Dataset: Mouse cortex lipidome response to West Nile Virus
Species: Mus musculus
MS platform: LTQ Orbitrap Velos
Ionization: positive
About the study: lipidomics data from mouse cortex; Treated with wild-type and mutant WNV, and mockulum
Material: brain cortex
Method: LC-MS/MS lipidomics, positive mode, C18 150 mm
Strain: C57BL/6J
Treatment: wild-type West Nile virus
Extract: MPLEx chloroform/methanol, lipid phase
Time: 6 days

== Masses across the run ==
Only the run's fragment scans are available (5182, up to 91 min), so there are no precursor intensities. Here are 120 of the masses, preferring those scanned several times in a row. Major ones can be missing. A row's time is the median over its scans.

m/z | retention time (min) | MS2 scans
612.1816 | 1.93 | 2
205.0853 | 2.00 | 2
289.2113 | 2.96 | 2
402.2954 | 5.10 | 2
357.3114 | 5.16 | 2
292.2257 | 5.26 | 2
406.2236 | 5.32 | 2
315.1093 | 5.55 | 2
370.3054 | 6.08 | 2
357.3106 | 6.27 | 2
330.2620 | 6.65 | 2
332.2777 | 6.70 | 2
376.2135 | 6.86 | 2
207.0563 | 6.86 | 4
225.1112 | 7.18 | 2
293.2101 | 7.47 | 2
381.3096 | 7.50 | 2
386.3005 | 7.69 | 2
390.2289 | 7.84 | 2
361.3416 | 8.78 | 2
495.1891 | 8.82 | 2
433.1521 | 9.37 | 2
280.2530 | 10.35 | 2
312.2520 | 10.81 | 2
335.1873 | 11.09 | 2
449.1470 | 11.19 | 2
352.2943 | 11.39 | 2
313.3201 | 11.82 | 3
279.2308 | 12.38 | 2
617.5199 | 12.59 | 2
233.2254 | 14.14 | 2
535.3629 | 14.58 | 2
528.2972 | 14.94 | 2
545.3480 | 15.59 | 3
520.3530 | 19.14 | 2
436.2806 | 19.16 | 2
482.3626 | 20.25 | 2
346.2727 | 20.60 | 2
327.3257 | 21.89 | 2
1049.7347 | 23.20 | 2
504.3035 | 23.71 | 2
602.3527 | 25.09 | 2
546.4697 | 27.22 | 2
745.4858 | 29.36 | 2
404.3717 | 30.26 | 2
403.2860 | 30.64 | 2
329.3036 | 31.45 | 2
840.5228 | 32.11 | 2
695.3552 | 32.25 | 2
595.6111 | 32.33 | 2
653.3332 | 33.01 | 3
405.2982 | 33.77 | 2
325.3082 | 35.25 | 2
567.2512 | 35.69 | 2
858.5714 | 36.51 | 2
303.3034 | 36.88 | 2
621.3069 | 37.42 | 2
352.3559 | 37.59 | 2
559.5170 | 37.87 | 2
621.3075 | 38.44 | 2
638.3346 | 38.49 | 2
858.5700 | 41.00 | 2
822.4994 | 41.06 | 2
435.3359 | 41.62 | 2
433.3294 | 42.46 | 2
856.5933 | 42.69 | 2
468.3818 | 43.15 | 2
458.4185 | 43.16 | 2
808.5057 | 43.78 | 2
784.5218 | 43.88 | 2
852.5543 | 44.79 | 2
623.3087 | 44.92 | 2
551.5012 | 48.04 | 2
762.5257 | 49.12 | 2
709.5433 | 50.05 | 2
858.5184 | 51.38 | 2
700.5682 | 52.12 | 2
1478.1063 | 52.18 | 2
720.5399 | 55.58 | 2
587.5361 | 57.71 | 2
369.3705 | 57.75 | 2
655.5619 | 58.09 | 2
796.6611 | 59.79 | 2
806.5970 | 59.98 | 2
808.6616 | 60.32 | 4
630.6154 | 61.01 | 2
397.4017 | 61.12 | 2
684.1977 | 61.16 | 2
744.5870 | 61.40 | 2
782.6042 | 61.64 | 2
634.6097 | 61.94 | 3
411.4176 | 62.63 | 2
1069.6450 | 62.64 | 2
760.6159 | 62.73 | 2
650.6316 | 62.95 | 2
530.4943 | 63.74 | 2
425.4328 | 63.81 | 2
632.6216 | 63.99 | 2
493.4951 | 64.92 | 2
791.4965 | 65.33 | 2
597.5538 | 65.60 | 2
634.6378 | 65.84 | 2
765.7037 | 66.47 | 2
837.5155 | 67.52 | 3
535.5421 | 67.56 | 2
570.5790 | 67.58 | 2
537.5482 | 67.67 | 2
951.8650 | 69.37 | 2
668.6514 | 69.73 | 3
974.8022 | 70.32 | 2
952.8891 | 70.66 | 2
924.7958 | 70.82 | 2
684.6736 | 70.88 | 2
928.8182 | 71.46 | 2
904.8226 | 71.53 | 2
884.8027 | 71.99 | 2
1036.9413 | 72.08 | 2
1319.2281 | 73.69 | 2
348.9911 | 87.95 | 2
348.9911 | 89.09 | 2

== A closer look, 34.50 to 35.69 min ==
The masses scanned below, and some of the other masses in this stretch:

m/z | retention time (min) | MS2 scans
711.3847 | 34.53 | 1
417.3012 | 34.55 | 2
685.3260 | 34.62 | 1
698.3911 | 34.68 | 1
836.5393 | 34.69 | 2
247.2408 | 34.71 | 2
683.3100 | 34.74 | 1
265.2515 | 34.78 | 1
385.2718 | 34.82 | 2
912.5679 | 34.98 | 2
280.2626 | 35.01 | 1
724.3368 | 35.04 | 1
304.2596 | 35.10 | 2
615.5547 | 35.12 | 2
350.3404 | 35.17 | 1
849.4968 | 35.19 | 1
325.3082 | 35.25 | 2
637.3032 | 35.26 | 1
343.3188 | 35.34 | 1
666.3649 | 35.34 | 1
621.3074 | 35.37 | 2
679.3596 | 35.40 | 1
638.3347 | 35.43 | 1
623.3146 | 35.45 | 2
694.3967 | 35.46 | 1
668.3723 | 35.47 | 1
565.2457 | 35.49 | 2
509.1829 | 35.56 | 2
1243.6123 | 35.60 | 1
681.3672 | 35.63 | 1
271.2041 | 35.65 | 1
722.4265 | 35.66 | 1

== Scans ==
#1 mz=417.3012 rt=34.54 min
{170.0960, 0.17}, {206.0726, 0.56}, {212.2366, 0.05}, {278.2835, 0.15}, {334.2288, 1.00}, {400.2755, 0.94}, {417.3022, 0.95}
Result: Ranked ion formulas (unconfirmed): C26H42ClN2+, score 0.29. Losses from the precursor: NH3 to 400.2755. By mass alone: 170.0960 C12H12N+.

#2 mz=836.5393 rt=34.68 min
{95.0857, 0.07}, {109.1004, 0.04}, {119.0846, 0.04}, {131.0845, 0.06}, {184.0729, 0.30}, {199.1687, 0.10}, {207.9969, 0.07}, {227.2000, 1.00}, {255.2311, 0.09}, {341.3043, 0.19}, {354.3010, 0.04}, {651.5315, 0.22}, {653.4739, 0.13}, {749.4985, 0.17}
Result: C46H79NO10P+; most likely C46H78NO10P as [M+H]+. No structure assigned.
Annotated peaks: m/z 95.0857 C7H11+; m/z 109.1004 C8H13+; m/z 119.0846 C9H11+; m/z 131.0845 C10H11+; m/z 184.0729 C5H15NO4P+; m/z 199.1687 C12H23O2+; m/z 227.2000 C14H27O2+; m/z 255.2311 C16H31O2+; m/z 341.3043 C21H41O3+; m/z 354.3010 C21H40NO3+

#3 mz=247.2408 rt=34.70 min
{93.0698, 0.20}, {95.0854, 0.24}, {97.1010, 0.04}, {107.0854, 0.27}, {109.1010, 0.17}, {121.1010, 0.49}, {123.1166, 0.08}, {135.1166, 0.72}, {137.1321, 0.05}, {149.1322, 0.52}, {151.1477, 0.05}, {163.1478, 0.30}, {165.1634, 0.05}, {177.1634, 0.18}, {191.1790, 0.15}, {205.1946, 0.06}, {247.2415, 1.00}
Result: Composition C18H31+; not identified further. May be an in-source fragment.
Annotated peaks: m/z 93.0698 C7H9+; m/z 95.0854 C7H11+; m/z 97.1010 C7H13+; m/z 107.0854 C8H11+; m/z 109.1010 C8H13+; m/z 121.1010 C9H13+; m/z 123.1166 C9H15+; m/z 135.1166 C10H15+; m/z 137.1321 C10H17+; m/z 149.1322 C11H17+ (C7H14 lost); m/z 151.1477 C11H19+ (C7H12 lost); m/z 163.1478 C12H19+ (C6H12 lost); m/z 165.1634 C12H21+ (C6H10 lost); m/z 177.1634 C13H21+ (C5H10 lost); m/z 191.1790 C14H23+ (C4H8 lost); m/z 205.1946 C15H25+ (C3H6 lost); m/z 247.2415 C18H31+ (precursor)

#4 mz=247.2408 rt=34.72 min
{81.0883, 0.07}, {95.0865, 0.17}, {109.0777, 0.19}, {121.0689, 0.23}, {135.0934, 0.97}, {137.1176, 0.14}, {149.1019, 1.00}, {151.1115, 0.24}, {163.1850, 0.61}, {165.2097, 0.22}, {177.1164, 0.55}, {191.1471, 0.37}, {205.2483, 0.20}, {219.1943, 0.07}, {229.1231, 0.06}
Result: Composition C18H31+; not identified further. This scan alone may not settle the call. Some main peaks are unassigned, so the spectrum may be mixed.

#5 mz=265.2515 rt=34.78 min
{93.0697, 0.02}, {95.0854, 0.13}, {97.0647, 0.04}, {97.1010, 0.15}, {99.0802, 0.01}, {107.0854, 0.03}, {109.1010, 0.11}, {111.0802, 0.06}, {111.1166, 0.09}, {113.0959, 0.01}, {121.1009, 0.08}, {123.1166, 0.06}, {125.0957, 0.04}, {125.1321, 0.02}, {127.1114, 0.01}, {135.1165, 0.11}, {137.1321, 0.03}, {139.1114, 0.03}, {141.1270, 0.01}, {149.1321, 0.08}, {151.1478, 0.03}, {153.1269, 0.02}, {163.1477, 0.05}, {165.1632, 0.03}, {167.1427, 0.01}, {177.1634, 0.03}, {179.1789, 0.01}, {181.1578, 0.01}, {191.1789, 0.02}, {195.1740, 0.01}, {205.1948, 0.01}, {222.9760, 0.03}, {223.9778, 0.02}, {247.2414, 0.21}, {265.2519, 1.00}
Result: Composition C18H33O+; not identified further.
Annotated peaks: m/z 93.0697 C7H9+; m/z 95.0854 C7H11+; m/z 97.0647 C6H9O+; m/z 97.1010 C7H13+; m/z 99.0802 C6H11O+; m/z 107.0854 C8H11+; m/z 109.1010 C8H13+; m/z 111.0802 C7H11O+; m/z 111.1166 C8H15+; m/z 113.0959 C7H13O+; m/z 121.1009 C9H13+; m/z 123.1166 C9H15+; m/z 125.0957 C8H13O+; m/z 125.1321 C9H17+; m/z 127.1114 C8H15O+; m/z 135.1165 C10H15+; m/z 137.1321 C10H17+; m/z 139.1114 C9H15O+; m/z 141.1270 C9H17O+; m/z 149.1321 C11H17+; m/z 151.1478 C11H19+; m/z 153.1269 C10H17O+; m/z 163.1477 C12H19+; m/z 165.1632 C12H21+; m/z 167.1427 C11H19O+ (C7H14 lost); m/z 177.1634 C13H21+ (C5H12O lost); m/z 179.1789 C13H23+ (C5H10O lost); m/z 181.1578 C12H21O+ (C6H12 lost); m/z 191.1789 C14H23+ (C4H10O lost); m/z 195.1740 C13H23O+ (C5H10 lost); m/z 205.1948 C15H25+ (C3H8O lost); m/z 247.2414 C18H31+ (H2O lost); m/z 265.2519 C18H33O+ (precursor)

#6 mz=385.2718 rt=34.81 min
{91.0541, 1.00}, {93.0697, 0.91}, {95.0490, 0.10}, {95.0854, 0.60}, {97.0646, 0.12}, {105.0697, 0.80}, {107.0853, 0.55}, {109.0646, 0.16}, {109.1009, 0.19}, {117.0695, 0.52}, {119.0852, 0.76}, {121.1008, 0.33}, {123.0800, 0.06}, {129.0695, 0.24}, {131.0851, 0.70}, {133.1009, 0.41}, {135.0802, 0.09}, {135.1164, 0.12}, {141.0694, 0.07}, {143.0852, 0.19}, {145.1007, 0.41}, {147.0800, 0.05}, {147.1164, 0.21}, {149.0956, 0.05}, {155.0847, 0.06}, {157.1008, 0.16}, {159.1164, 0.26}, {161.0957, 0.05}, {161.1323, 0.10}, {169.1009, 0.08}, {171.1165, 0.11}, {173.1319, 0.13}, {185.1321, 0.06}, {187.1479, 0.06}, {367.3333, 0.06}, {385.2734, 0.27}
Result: Composition C25H37O3+; not identified further.
Annotated peaks: m/z 91.0541 C7H7+; m/z 93.0697 C7H9+; m/z 95.0490 C6H7O+; m/z 95.0854 C7H11+; m/z 97.0646 C6H9O+; m/z 105.0697 C8H9+; m/z 107.0853 C8H11+; m/z 109.0646 C7H9O+; m/z 109.1009 C8H13+; m/z 117.0695 C9H9+; m/z 119.0852 C9H11+; m/z 121.1008 C9H13+; m/z 123.0800 C8H11O+; m/z 129.0695 C10H9+; m/z 131.0851 C10H11+; m/z 133.1009 C10H13+; m/z 135.0802 C9H11O+; m/z 135.1164 C10H15+; m/z 141.0694 C11H9+; m/z 143.0852 C11H11+; m/z 145.1007 C11H13+; m/z 147.0800 C10H11O+; m/z 147.1164 C11H15+; m/z 149.0956 C10H13O+; m/z 155.0847 C12H11+; m/z 157.1008 C12H13+; m/z 159.1164 C12H15+; m/z 161.0957 C11H13O+; m/z 161.1323 C12H17+; m/z 169.1009 C13H13+; m/z 171.1165 C13H15+; m/z 173.1319 C13H17+; m/z 185.1321 C14H17+; m/z 187.1479 C14H19+; m/z 385.2734 C25H37O3+ (precursor)

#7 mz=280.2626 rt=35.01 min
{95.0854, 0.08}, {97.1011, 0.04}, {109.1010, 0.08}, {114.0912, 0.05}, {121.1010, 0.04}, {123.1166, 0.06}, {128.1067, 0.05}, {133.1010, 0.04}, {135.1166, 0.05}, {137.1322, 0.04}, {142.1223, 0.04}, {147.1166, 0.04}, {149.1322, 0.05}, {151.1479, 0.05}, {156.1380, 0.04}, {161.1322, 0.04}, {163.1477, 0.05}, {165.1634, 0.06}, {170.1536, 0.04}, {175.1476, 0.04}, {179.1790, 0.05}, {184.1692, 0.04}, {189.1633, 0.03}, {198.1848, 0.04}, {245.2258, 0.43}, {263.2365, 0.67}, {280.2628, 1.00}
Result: Composition C18H34NO+; not identified further.
Annotated peaks: m/z 95.0854 C7H11+; m/z 97.1011 C7H13+; m/z 109.1010 C8H13+; m/z 114.0912 C6H12NO+; m/z 121.1010 C9H13+; m/z 123.1166 C9H15+; m/z 128.1067 C7H14NO+; m/z 133.1010 C10H13+; m/z 135.1166 C10H15+; m/z 137.1322 C10H17+; m/z 142.1223 C8H16NO+; m/z 147.1166 C11H15+; m/z 149.1322 C11H17+; m/z 151.1479 C11H19+; m/z 156.1380 C9H18NO+; m/z 163.1477 C12H19+; m/z 165.1634 C12H21+; m/z 170.1536 C10H20NO+; m/z 179.1790 C13H23+; m/z 184.1692 C11H22NO+ (C7H12 lost); m/z 198.1848 C12H24NO+ (C6H10 lost); m/z 245.2258 C18H29+ (H2O + NH3 lost); m/z 263.2365 C18H31O+ (NH3 lost); m/z 280.2628 C18H34NO+ (precursor)

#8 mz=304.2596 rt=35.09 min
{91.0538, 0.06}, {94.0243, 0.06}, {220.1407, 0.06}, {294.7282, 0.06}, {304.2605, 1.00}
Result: Composition C18H35NNaO+; not identified further. Another ion of the same compound would help confirm this.

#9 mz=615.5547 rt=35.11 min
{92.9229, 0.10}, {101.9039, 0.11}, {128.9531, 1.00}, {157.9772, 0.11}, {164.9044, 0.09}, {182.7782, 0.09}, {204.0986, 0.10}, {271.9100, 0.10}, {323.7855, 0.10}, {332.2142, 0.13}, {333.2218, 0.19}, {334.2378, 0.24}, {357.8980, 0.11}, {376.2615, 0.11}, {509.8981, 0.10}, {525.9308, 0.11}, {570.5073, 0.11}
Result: Likely inorganic or metal-containing ion.

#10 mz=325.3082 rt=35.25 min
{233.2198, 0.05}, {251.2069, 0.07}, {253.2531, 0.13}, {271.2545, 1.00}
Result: Composition C21H41O2+; not identified further. This scan alone may not settle the call. Some main peaks are unassigned, so the spectrum may be mixed.

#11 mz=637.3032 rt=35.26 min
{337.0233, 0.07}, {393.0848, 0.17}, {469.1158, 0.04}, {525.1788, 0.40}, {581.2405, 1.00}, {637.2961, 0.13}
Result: Ranked ion formulas (unconfirmed): C29H49O15+, score 0.86. The first would be C29H48O15 as [M+H]+. If C29H49O15+: assigned product ions: 581.2405 C25H41O15+, 525.1788 C21H33O15+, 469.1158 C17H25O15+, 393.0848 C11H21O15+. Losses from the precursor: C4H8 to 581.2405.

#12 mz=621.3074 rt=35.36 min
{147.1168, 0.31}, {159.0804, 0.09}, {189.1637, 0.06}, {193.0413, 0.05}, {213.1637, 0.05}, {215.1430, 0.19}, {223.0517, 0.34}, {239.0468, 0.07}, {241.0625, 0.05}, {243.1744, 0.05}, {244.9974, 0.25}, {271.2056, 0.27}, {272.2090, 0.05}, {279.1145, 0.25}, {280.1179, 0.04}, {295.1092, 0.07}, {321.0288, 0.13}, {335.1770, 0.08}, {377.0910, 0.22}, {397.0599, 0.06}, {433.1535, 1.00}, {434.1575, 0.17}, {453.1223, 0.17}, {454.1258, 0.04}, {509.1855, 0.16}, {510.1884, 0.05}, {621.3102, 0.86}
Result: C33H51O7P2+; most likely C33H50O7P2 as [M+H]+. No structure assigned.
Annotated peaks: m/z 147.1168 C11H15+; m/z 159.0804 C11H11O+; m/z 189.1637 C14H21+; m/z 213.1637 C16H21+; m/z 215.1430 C15H19O+; m/z 223.0517 C11H12O3P+; m/z 239.0468 C11H12O4P+; m/z 241.0625 C11H14O4P+; m/z 243.1744 C17H23O+; m/z 244.9974 C5H11O7P2+; m/z 271.2056 C19H27O+; m/z 279.1145 C15H20O3P+; m/z 295.1092 C15H20O4P+; m/z 321.0288 C11H15O7P2+; m/z 335.1770 C19H28O3P+; m/z 377.0910 C15H23O7P2+; m/z 397.0599 C17H19O7P2+; m/z 433.1535 C19H31O7P2+; m/z 453.1223 C21H27O7P2+; m/z 509.1855 C25H35O7P2+; m/z 621.3102 C33H51O7P2+ (precursor)

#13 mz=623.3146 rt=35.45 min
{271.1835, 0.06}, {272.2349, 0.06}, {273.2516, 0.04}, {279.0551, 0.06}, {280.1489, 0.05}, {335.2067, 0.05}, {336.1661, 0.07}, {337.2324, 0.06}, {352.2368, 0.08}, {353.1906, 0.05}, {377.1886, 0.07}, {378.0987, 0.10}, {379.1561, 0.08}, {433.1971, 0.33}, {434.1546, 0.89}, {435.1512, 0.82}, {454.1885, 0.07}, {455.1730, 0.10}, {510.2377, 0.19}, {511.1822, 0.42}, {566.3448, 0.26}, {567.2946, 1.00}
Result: Tentative composition C33H51O7P2+. The selected precursor is its M+2 isotope peak.

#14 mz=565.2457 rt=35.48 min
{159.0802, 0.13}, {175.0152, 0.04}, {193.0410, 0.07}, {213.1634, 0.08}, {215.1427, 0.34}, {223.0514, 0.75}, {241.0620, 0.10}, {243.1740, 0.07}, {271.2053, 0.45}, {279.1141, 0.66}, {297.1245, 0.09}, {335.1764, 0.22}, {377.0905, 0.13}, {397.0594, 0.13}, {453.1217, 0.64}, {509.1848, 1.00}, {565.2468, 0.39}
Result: Tentative composition C29H43O7P2+.
Annotated peaks: m/z 159.0802 C11H11O+; m/z 175.0152 C6H8O4P+; m/z 213.1634 C16H21+; m/z 215.1427 C15H19O+; m/z 223.0514 C11H12O3P+; m/z 241.0620 C11H14O4P+; m/z 243.1740 C17H23O+; m/z 271.2053 C19H27O+; m/z 279.1141 C15H20O3P+; m/z 297.1245 C15H22O4P+; m/z 335.1764 C19H28O3P+; m/z 377.0905 C15H23O7P2+; m/z 397.0594 C17H19O7P2+; m/z 453.1217 C21H27O7P2+; m/z 509.1848 C25H35O7P2+ (C4H8 lost); m/z 565.2468 C29H43O7P2+ (precursor)

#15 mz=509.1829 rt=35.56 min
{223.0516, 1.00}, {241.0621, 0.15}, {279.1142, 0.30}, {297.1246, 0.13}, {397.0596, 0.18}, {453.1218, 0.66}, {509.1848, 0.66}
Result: Likely metal adduct ion.

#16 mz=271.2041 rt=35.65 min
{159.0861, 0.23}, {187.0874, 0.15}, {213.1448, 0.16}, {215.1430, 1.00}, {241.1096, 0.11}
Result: Tentative composition C19H27O+.
Annotated peaks: m/z 215.1430 C15H19O+ (C4H8 lost)

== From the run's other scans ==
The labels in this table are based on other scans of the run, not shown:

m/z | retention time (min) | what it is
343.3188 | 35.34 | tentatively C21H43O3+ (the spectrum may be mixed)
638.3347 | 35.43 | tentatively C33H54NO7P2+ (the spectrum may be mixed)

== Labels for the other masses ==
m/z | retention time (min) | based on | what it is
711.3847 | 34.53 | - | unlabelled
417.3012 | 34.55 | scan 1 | unlabelled
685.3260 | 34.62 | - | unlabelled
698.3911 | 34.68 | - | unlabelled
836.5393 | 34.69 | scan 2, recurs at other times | probably C46H78NO10P [M+H]+ (perhaps background, or a peak's tail)
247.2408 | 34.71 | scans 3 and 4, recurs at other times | C18H31+ (perhaps background, or a peak's tail)
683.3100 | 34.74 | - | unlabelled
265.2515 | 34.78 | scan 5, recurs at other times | C18H33O+ (perhaps background, or a peak's tail)
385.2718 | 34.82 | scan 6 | C25H37O3+
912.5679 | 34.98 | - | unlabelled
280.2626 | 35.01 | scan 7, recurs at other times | C18H34NO+ (perhaps background, or a peak's tail)
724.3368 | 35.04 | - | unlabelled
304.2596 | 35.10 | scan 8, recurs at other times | probably C18H35NNaO+ (perhaps background, or a peak's tail)
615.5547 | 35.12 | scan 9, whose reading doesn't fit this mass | unlabelled
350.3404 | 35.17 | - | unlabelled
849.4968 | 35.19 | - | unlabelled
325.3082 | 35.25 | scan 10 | probably C21H41O2+ (the spectrum may be mixed)
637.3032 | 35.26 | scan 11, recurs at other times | unlabelled (perhaps background, or a peak's tail)
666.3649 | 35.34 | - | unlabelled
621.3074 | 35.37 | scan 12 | probably C33H50O7P2 [M+H]+
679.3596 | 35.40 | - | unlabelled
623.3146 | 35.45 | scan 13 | perhaps an isotope peak of C33H51O7P2+
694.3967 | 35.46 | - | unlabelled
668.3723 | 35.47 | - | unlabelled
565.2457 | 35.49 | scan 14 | tentatively C29H43O7P2+
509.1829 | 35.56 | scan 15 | probably a metal adduct ion
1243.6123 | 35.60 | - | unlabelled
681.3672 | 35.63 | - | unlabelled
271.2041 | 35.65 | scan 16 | tentatively C19H27O+
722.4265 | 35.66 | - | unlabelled